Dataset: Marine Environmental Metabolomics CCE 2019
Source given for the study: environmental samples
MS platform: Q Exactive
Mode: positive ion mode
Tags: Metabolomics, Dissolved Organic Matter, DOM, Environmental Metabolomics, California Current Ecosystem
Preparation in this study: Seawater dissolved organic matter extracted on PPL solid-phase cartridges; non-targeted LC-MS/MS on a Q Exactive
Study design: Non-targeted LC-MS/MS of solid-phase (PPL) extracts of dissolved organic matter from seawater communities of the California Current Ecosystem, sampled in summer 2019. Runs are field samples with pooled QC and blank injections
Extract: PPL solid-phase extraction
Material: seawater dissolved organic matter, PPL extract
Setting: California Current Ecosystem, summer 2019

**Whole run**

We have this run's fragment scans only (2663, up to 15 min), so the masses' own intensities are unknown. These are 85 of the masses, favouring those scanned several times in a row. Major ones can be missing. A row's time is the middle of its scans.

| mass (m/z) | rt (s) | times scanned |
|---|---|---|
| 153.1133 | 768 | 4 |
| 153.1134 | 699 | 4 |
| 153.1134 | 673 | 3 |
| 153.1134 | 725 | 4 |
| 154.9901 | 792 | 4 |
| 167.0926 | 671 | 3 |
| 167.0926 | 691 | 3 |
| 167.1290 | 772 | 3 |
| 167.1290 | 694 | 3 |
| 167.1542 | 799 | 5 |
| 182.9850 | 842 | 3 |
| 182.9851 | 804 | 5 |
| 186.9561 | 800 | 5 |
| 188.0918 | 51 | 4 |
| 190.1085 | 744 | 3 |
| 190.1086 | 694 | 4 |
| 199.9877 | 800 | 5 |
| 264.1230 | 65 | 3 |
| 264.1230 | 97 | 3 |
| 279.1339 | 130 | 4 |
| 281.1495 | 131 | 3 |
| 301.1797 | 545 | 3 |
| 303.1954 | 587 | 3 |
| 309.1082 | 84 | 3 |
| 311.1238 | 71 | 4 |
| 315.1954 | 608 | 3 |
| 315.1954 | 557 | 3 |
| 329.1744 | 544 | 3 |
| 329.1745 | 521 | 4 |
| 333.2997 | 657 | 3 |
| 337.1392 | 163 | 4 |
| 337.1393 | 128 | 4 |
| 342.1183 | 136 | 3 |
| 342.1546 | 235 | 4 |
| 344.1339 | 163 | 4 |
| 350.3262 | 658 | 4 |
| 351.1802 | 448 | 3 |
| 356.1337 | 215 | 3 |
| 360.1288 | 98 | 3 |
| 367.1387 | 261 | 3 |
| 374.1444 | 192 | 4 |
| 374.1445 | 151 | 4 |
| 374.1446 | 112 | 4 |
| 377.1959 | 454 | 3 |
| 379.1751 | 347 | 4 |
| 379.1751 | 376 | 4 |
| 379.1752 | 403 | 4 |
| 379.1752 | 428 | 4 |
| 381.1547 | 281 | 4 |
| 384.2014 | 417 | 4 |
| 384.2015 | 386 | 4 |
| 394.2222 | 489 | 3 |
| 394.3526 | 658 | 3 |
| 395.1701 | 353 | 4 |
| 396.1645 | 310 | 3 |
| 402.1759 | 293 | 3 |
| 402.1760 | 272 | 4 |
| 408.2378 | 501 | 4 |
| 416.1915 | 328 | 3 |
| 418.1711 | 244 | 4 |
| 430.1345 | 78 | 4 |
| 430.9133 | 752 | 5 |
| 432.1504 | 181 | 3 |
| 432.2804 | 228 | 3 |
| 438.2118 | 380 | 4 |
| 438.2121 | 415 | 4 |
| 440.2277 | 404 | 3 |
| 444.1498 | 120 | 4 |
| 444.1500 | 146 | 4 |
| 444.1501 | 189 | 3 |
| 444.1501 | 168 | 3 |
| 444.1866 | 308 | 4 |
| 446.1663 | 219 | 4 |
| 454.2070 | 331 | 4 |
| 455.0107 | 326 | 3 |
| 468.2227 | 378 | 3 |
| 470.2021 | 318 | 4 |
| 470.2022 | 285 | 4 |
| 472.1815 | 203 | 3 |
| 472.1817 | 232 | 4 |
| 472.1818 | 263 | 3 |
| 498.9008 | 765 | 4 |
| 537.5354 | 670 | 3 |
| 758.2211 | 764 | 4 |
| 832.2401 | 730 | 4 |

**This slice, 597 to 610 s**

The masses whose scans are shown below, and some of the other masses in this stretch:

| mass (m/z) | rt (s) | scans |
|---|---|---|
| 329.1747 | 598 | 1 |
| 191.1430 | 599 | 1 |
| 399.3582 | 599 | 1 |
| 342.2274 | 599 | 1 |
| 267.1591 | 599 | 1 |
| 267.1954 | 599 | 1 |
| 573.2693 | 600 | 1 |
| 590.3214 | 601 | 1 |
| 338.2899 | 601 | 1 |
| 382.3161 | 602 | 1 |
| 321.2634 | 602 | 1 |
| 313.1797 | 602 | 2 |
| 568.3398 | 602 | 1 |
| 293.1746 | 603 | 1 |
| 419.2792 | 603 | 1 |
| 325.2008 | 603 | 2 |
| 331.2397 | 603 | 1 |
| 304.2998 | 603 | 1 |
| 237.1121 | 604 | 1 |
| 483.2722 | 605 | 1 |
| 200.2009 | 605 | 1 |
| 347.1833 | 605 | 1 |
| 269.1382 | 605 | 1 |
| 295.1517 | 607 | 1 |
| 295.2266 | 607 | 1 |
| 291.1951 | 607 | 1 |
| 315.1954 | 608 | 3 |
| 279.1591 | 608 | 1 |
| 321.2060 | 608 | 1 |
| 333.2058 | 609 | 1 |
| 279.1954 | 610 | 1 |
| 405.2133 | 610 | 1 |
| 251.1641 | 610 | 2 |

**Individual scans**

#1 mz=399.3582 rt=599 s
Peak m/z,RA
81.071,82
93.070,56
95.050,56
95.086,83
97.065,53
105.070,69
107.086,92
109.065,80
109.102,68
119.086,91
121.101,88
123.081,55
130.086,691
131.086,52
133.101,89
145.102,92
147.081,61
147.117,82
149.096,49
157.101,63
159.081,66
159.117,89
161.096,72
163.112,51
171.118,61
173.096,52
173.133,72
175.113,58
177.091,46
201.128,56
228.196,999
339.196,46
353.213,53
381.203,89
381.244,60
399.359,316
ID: Likely formula C23H46N2O3 ([M+H]+, ion C23H47N2O3+). (p = 0.87).
Peaks:
81.071 = C6H9+
93.070 = C7H9+
95.050 = C6H7O+
95.086 = C7H11+
97.065 = C6H9O+
105.070 = C8H9+
107.086 = C8H11+
109.065 = C7H9O+
109.102 = C8H13+
119.086 = C9H11+
121.101 = C9H13+
123.081 = C8H11O+
130.086 = C6H12NO2+
131.086 = C10H11+
147.081 = C10H11O+
147.117 = C11H15+
149.096 = C10H13O+
159.081 = C11H11O+
159.117 = C12H15+
161.096 = C11H13O+
163.112 = C11H15O+
171.118 = C13H15+
173.133 = C13H17+
175.113 = C12H15O+
177.091 = C11H13O2+
201.128 = C14H17O+
228.196 = C13H26NO2+
399.359 = C23H47N2O3+ precursor

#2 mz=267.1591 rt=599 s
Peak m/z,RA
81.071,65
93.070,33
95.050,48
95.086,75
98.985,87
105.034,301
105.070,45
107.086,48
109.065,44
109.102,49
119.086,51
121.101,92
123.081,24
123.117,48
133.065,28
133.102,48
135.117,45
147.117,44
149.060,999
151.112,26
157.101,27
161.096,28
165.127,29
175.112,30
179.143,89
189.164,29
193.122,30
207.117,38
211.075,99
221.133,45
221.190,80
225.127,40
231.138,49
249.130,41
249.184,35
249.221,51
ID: Likely formula C15H22O4 ([M+H]+, ion C15H23O4+). (p = 0.76).
Peaks:
81.071 = C6H9+
95.050 = C6H7O+
95.086 = C7H11+
105.034 = C7H5O+
105.070 = C8H9+
107.086 = C8H11+
109.065 = C7H9O+
109.102 = C8H13+
119.086 = C9H11+
121.101 = C9H13+
123.117 = C9H15+
135.117 = C10H15+
147.117 = C11H15+
149.060 = C9H9O2+
179.143 = C12H19O+ loss of C3H4O3
231.138 = C15H19O2+ loss of 2 H2O
Ranked candidates for C15H22O4 [M+H]+:
0.26 2-(2-butoxyethoxy)ethyl benzoate, CCCCOCCOCCOC(=O)c1ccccc1
0.74 none of these

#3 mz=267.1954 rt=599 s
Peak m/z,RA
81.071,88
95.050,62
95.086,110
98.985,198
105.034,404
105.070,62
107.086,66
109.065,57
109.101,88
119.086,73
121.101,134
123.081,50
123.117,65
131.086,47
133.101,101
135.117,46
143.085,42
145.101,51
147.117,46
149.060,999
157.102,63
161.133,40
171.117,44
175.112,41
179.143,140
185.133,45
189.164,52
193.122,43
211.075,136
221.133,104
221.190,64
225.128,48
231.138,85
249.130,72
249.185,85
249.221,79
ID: Likely formula C16H26O3 ([M+H]+, ion C16H27O3+).

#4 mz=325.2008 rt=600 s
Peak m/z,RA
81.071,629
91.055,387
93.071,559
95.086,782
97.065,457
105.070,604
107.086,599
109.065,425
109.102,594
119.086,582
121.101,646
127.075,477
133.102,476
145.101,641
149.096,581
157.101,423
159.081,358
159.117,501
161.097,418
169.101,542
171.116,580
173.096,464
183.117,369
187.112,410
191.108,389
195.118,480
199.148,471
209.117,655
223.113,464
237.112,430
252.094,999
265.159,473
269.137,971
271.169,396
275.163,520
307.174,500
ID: Tentative composition C18H29O5+. (p = 0.87).
Peaks:
81.071 = C6H9+
91.055 = C7H7+
93.071 = C7H9+
95.086 = C7H11+
97.065 = C6H9O+
105.070 = C8H9+
107.086 = C8H11+
109.065 = C7H9O+
109.102 = C8H13+
119.086 = C9H11+
121.101 = C9H13+
127.075 = C7H11O2+
149.096 = C10H13O+
159.081 = C11H11O+
159.117 = C12H15+
161.097 = C11H13O+
169.101 = C13H13+
171.116 = C13H15+
191.108 = C12H15O2+
195.118 = C15H15+
199.148 = C15H19+
209.117 = C12H17O3+
223.113 = C16H15O+
237.112 = C13H17O4+ loss of C5H12O
Ranked candidates for C18H28O5 [M+H]+:
0.11 COC1C=CC(C)(O)C=CC(=O)OC(C)C(C)C(O)CC=C1C
0.03 COC1C=CC(C)(O)C=CC(=O)OC(C)C(C)CC(O)C=C1C
0.86 none of these

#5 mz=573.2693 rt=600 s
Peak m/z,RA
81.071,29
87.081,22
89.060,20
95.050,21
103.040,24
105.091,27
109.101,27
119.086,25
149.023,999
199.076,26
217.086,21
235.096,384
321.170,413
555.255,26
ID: Likely formula C31H40O10 ([M+H]+, ion C31H41O10+). (p = 0.81).
Peaks:
149.023 = C8H5O3+
235.096 = C13H15O4+
321.170 = C18H25O5+

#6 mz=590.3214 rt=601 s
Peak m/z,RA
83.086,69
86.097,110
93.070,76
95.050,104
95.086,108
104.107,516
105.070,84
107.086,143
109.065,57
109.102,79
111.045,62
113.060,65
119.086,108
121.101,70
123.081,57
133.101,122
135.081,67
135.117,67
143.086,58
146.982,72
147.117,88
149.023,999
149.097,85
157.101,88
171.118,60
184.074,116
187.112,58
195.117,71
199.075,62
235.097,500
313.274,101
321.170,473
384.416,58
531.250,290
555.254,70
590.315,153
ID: Tentatively the lipid LPC 22:6 (C30H50NO7P, [M+Na]+). (p = 0.57).
Peaks:
83.086 = C6H11+
86.097 = C5H12N+
93.070 = C7H9+
95.050 = C6H7O+
95.086 = C7H11+
104.107 = C5H14NO+
105.070 = C8H9+
107.086 = C8H11+
109.065 = C7H9O+
109.102 = C8H13+
111.045 = C6H7O2+
113.060 = C6H9O2+
119.086 = C9H11+
121.101 = C9H13+
123.081 = C8H11O+
135.081 = C9H11O+
135.117 = C10H15+
143.086 = C11H11+
146.982 = C2H5NaO4P+
147.117 = C11H15+
149.023 = C8H5O3+
149.097 = C10H13O+
171.118 = C13H15+
187.112 = C13H15O+
195.117 = C15H15+
199.075 = C13H11O2+
235.097 = C13H15O4+
313.274 = C19H37O3+
531.250 = C27H41NaO7P+ loss of C3H9N

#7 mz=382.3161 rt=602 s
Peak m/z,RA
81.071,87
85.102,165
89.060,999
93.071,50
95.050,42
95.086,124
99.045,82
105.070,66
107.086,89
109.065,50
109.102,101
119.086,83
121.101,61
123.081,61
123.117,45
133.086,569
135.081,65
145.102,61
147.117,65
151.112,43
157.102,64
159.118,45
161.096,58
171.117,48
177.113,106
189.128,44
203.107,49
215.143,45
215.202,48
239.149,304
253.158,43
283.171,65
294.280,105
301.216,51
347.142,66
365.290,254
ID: Likely formula C19H40O6 ([M+NH4]+, ion C19H44NO6+). (p = 0.88). Class: Organooxygen compounds. A better scan would help confirm this.
Peaks:
81.071 = C6H9+
85.102 = C6H13+
89.060 = C4H9O2+
93.071 = C7H9+
95.050 = C6H7O+
95.086 = C7H11+
99.045 = C5H7O2+
105.070 = C8H9+
107.086 = C8H11+
109.065 = C7H9O+
109.102 = C8H13+
119.086 = C9H11+
121.101 = C9H13+
123.081 = C8H11O+
123.117 = C9H15+
135.081 = C9H11O+
147.117 = C11H15+
151.112 = C10H15O+
159.118 = C12H15+
161.096 = C11H13O+
171.117 = C13H15+
177.113 = C8H17O4+
189.128 = C13H17O+
239.149 = C10H23O6+

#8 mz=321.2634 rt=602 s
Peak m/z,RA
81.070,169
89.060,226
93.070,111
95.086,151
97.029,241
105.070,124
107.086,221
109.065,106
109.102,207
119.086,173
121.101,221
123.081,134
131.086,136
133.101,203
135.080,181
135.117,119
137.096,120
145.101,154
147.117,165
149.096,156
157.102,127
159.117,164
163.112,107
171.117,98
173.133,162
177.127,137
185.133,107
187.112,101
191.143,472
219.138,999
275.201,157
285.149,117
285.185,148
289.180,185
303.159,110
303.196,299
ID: Likely formula C17H36O5 ([M+H]+, ion C17H37O5+). A better scan would help confirm this. (p = 0.93).
Peaks:
81.070 = C6H9+
93.070 = C7H9+
95.086 = C7H11+
97.029 = C5H5O2+
105.070 = C8H9+
107.086 = C8H11+
109.065 = C7H9O+
109.102 = C8H13+
119.086 = C9H11+
121.101 = C9H13+
123.081 = C8H11O+
131.086 = C10H11+
135.080 = C9H11O+
135.117 = C10H15+
137.096 = C9H13O+
147.117 = C11H15+
149.096 = C10H13O+
159.117 = C12H15+
163.112 = C11H15O+
173.133 = C13H17+
Ranked candidates for C17H36O5 [M+H]+:
0.24 2-[2-[2-(2-nonoxyethoxy)ethoxy]ethoxy]ethanol, CCCCCCCCCOCCOCCOCCOCCO
0.76 none of these

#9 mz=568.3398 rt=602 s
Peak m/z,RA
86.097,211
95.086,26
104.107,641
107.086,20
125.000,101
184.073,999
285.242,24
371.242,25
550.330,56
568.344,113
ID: Elutes with scan 6, and together they fit one molecule, C30H50NO7P, as [M+Na]+ there and [M+H]+ here. [M+H]+ of LPC 22:6, C30H50NO7P (rule-based lipid annotation). Double-bond position and branching are not determined.
Peaks:
86.097 = C5H12N+
104.107 = C5H14NO+
125.000 = C2H6O4P+
184.073 = C5H15NO4P+
550.330 = C30H49NO6P+ loss of H2O
568.344 = C30H51NO7P+ precursor

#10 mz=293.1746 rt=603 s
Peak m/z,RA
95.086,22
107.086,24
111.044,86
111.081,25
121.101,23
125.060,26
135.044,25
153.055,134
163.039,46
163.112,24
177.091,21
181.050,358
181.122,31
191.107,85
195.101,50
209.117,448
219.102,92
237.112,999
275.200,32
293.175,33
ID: Likely formula C17H24O4 ([M+H]+, ion C17H25O4+). (p = 0.83).
Peaks:
111.044 = C6H7O2+
153.055 = C8H9O3+
163.039 = C9H7O3+
181.050 = C9H9O4+
191.107 = C12H15O2+
195.101 = C11H15O3+ loss of C6H10O
209.117 = C12H17O3+ loss of C5H8O
219.102 = C13H15O3+ loss of C4H10O
237.112 = C13H17O4+ loss of C4H8
293.175 = C17H25O4+ precursor

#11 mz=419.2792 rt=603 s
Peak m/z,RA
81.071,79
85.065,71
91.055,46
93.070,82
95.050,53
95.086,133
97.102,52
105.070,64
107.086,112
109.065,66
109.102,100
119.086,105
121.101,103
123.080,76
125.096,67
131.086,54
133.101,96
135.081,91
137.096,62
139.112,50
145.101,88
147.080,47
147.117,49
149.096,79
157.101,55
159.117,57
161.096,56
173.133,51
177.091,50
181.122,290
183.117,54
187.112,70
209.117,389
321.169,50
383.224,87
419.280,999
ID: Tentatively smenopyrone, CCc1oc(C(C)C(O)C(C)C2=C(C)C(=O)C(C)C(C(C)CC)O2)c(C)c(=O)c1C or a related isomer (C25H38O5, [M+H]+). (p = 0.54).
Peaks:
81.071 = C6H9+
85.065 = C5H9O+
91.055 = C7H7+
93.070 = C7H9+
95.050 = C6H7O+
95.086 = C7H11+
97.102 = C7H13+
105.070 = C8H9+
107.086 = C8H11+
109.065 = C7H9O+
109.102 = C8H13+
119.086 = C9H11+
121.101 = C9H13+
123.080 = C8H11O+
125.096 = C8H13O+
131.086 = C10H11+
135.081 = C9H11O+
137.096 = C9H13O+
139.112 = C9H15O+
147.080 = C10H11O+
147.117 = C11H15+
149.096 = C10H13O+
159.117 = C12H15+
161.096 = C11H13O+
173.133 = C13H17+
177.091 = C11H13O2+
181.122 = C11H17O2+
183.117 = C14H15+
187.112 = C13H15O+
209.117 = C12H17O3+
419.280 = C25H39O5+ precursor
Ranked candidates for C25H38O5 [M+H]+:
0.17 smenopyrone, CCc1oc(C(C)C(O)C(C)C2=C(C)C(=O)C(C)C(C(C)CC)O2)c(C)c(=O)c1C
0.83 none of these

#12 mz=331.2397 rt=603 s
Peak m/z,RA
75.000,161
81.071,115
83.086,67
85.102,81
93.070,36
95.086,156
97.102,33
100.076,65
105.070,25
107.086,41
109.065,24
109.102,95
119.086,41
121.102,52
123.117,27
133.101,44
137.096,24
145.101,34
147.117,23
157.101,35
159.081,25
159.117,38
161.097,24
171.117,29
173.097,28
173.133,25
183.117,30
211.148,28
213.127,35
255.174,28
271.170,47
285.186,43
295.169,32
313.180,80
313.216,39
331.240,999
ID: Fragments with one fitting formula: 173.133 C13H17+, 171.117 C13H15+, 159.117 C12H15+, 137.096 C9H13O+, 123.117 C9H15+, 121.102 C9H13+, 119.086 C9H11+, 109.102 C8H13+, 109.065 C7H9O+, 107.086 C8H11+, 105.070 C8H9+, 100.076 C5H10NO+, 97.102 C7H13+, 95.086 C7H11+, 93.070 C7H9+, 85.102 C6H13+, 83.086 C6H11+, 81.071 C6H9+.

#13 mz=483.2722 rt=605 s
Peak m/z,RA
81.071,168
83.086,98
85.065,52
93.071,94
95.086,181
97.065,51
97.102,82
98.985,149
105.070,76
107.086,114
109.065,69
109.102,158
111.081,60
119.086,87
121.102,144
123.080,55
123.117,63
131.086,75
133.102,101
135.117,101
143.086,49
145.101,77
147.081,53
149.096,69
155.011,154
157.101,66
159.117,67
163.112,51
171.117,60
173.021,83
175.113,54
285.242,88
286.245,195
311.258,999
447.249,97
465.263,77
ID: Likely formula C22H43O9P ([M+H]+, ion C22H44O9P+). (p = 0.94). Class: Glycerophospholipids.
Peaks:
81.071 = C6H9+
83.086 = C6H11+
85.065 = C5H9O+
93.071 = C7H9+
95.086 = C7H11+
97.065 = C6H9O+
97.102 = C7H13+
98.985 = H4O4P+
105.070 = C8H9+
107.086 = C8H11+
109.065 = C7H9O+
109.102 = C8H13+
111.081 = C7H11O+
119.086 = C9H11+
121.102 = C9H13+
123.080 = C8H11O+
123.117 = C9H15+
131.086 = C10H11+
135.117 = C10H15+
143.086 = C11H11+
147.081 = C10H11O+
149.096 = C10H13O+
155.011 = C3H8O5P+
159.117 = C12H15+
163.112 = C11H15O+
171.117 = C13H15+
173.021 = C3H10O6P+
175.113 = C12H15O+
285.242 = C17H33O3+
311.258 = C19H35O3+
465.263 = C22H42O8P+ loss of H2O

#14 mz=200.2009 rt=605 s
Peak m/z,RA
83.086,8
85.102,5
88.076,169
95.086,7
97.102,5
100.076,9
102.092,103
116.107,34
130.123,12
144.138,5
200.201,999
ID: Likely Dodecanamide, CCCCCCCCCCCC(N)=O or a close isomer (C12H25NO, [M+H]+). (p = 0.82). Class: Fatty Acyls.
Peaks:
83.086 = C6H11+
88.076 = C4H10NO+
100.076 = C5H10NO+
102.092 = C5H12NO+ loss of C7H14
116.107 = C6H14NO+ loss of C6H12
130.123 = C7H16NO+ loss of C5H10
200.201 = C12H26NO+ precursor

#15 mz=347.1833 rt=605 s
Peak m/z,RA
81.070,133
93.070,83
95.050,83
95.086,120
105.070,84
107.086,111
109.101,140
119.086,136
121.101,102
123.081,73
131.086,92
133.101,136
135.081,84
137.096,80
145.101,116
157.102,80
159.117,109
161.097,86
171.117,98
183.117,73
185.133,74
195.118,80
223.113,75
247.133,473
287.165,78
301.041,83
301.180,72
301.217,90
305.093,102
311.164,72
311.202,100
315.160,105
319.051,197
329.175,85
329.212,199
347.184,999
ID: Tentative composition C18H28NaO5+. A better scan would help confirm this. (p = 0.73).
Peaks:
81.070 = C6H9+
93.070 = C7H9+
95.050 = C6H7O+
95.086 = C7H11+
105.070 = C8H9+
107.086 = C8H11+
109.101 = C8H13+
119.086 = C9H11+
121.101 = C9H13+
123.081 = C8H11O+
131.086 = C10H11+
135.081 = C9H11O+
137.096 = C9H13O+
159.117 = C12H15+
161.097 = C11H13O+
171.117 = C13H15+
183.117 = C14H15+
185.133 = C14H17+
195.118 = C15H15+
223.113 = C16H15O+
247.133 = C15H19O3+
287.165 = C18H23O3+
347.184 = C18H28NaO5+ precursor

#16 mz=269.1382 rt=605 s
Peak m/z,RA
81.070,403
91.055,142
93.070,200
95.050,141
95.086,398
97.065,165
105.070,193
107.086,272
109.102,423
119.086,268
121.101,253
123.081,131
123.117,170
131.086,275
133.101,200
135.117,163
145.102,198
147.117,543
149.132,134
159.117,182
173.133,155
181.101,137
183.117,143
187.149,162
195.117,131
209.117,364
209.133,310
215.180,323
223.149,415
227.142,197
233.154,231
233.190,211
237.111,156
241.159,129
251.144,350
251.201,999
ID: Likely formula C14H20O5 ([M+H]+, ion C14H21O5+). A better scan would help confirm this. (p = 0.77).
Peaks:
81.070 = C6H9+
91.055 = C7H7+
93.070 = C7H9+
95.050 = C6H7O+
95.086 = C7H11+
97.065 = C6H9O+
105.070 = C8H9+
107.086 = C8H11+
109.102 = C8H13+
119.086 = C9H11+
121.101 = C9H13+
123.081 = C8H11O+
123.117 = C9H15+
131.086 = C10H11+
135.117 = C10H15+
147.117 = C11H15+
149.132 = C11H17+
159.117 = C12H15+
173.133 = C13H17+ loss of CH4O5
209.117 = C12H17O3+ loss of C2H4O2

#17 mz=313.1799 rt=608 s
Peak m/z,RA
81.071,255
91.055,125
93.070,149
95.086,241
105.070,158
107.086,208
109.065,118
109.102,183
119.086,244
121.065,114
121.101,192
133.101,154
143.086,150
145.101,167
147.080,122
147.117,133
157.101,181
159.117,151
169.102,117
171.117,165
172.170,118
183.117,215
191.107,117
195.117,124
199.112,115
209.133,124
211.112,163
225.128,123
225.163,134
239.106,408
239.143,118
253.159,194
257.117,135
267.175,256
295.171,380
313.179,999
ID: Composition C20H25O3+; not identified further. (p = 0.99).
Peaks:
81.071 = C6H9+
91.055 = C7H7+
93.070 = C7H9+
95.086 = C7H11+
105.070 = C8H9+
107.086 = C8H11+
109.065 = C7H9O+
109.102 = C8H13+
119.086 = C9H11+
121.065 = C8H9O+
121.101 = C9H13+
143.086 = C11H11+
147.080 = C10H11O+
147.117 = C11H15+
159.117 = C12H15+
169.102 = C13H13+
171.117 = C13H15+
183.117 = C14H15+
191.107 = C12H15O2+
195.117 = C15H15+
199.112 = C14H15O+
209.133 = C16H17+
211.112 = C15H15O+
225.128 = C16H17O+ loss of C4H8O2
239.106 = C16H15O2+ loss of C4H10O
239.143 = C17H19O+ loss of C3H6O2
253.159 = C18H21O+ loss of C2H4O2
267.175 = C19H23O+ loss of CH2O2
295.171 = C20H23O2+ loss of H2O
313.179 = C20H25O3+ precursor

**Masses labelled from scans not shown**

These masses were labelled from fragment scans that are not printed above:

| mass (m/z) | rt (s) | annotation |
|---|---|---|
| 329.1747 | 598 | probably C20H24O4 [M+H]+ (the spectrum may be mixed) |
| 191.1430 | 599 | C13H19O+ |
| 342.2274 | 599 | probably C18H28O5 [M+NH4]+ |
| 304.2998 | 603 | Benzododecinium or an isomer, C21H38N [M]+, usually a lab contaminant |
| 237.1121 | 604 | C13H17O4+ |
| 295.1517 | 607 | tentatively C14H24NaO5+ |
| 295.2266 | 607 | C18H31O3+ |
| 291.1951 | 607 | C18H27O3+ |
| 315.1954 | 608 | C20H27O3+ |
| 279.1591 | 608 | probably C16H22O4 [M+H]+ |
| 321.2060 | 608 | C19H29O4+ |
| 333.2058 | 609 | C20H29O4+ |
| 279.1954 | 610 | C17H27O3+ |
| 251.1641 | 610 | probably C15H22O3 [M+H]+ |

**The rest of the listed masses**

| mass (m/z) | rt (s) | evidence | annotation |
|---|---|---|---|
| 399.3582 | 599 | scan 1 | probably C23H46N2O3 [M+H]+ |
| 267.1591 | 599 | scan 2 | probably C15H22O4 [M+H]+ |
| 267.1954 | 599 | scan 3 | probably C16H26O3 [M+H]+ |
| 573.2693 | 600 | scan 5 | probably C31H40O10 [M+H]+ |
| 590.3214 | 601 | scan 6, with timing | probably [M+Na]+ of the molecule that gives 568.3398 (LPC 22:6) |
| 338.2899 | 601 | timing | probably [M+NH4]+ of the molecule that gives 321.2634 (C17H36O5) |
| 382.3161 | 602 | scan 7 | probably C19H40O6 [M+NH4]+ |
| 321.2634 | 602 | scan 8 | probably C17H36O5 [M+H]+ |
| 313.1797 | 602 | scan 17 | C20H25O3+ |
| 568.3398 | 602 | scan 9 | LPC 22:6, C30H50NO7P [M+H]+ |
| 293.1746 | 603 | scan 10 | probably C17H24O4 [M+H]+ |
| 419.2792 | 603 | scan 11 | tentatively smenopyrone or an isomer, C25H38O5 [M+H]+ |
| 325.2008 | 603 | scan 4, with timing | probably [M+H]+ of the molecule that gives 342.2274 (C18H28O5) |
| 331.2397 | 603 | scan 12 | not assigned |
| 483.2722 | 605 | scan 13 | probably C22H43O9P [M+H]+ |
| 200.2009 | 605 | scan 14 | likely Dodecanamide or an isomer, C12H25NO [M+H]+, usually a lab contaminant |
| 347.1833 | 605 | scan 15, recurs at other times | tentatively C18H28NaO5+ (perhaps background, or a peak's tail) |
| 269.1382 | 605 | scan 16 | probably C14H20O5 [M+H]+ |
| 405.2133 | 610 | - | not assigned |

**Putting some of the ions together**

- At 599 s, 2 masses probably come from one molecule, C18H28O5: 342.2274 [M+NH4]+ and 325.2008 [M+H]+.
- At 602 s, 2 masses probably come from one molecule, C17H36O5: 321.2634 [M+H]+ and 338.2899 [M+NH4]+.
- At 602 s, 2 masses probably come from one molecule, LPC 22:6 (C30H50NO7P): 568.3398 [M+H]+ and 590.3214 [M+Na]+.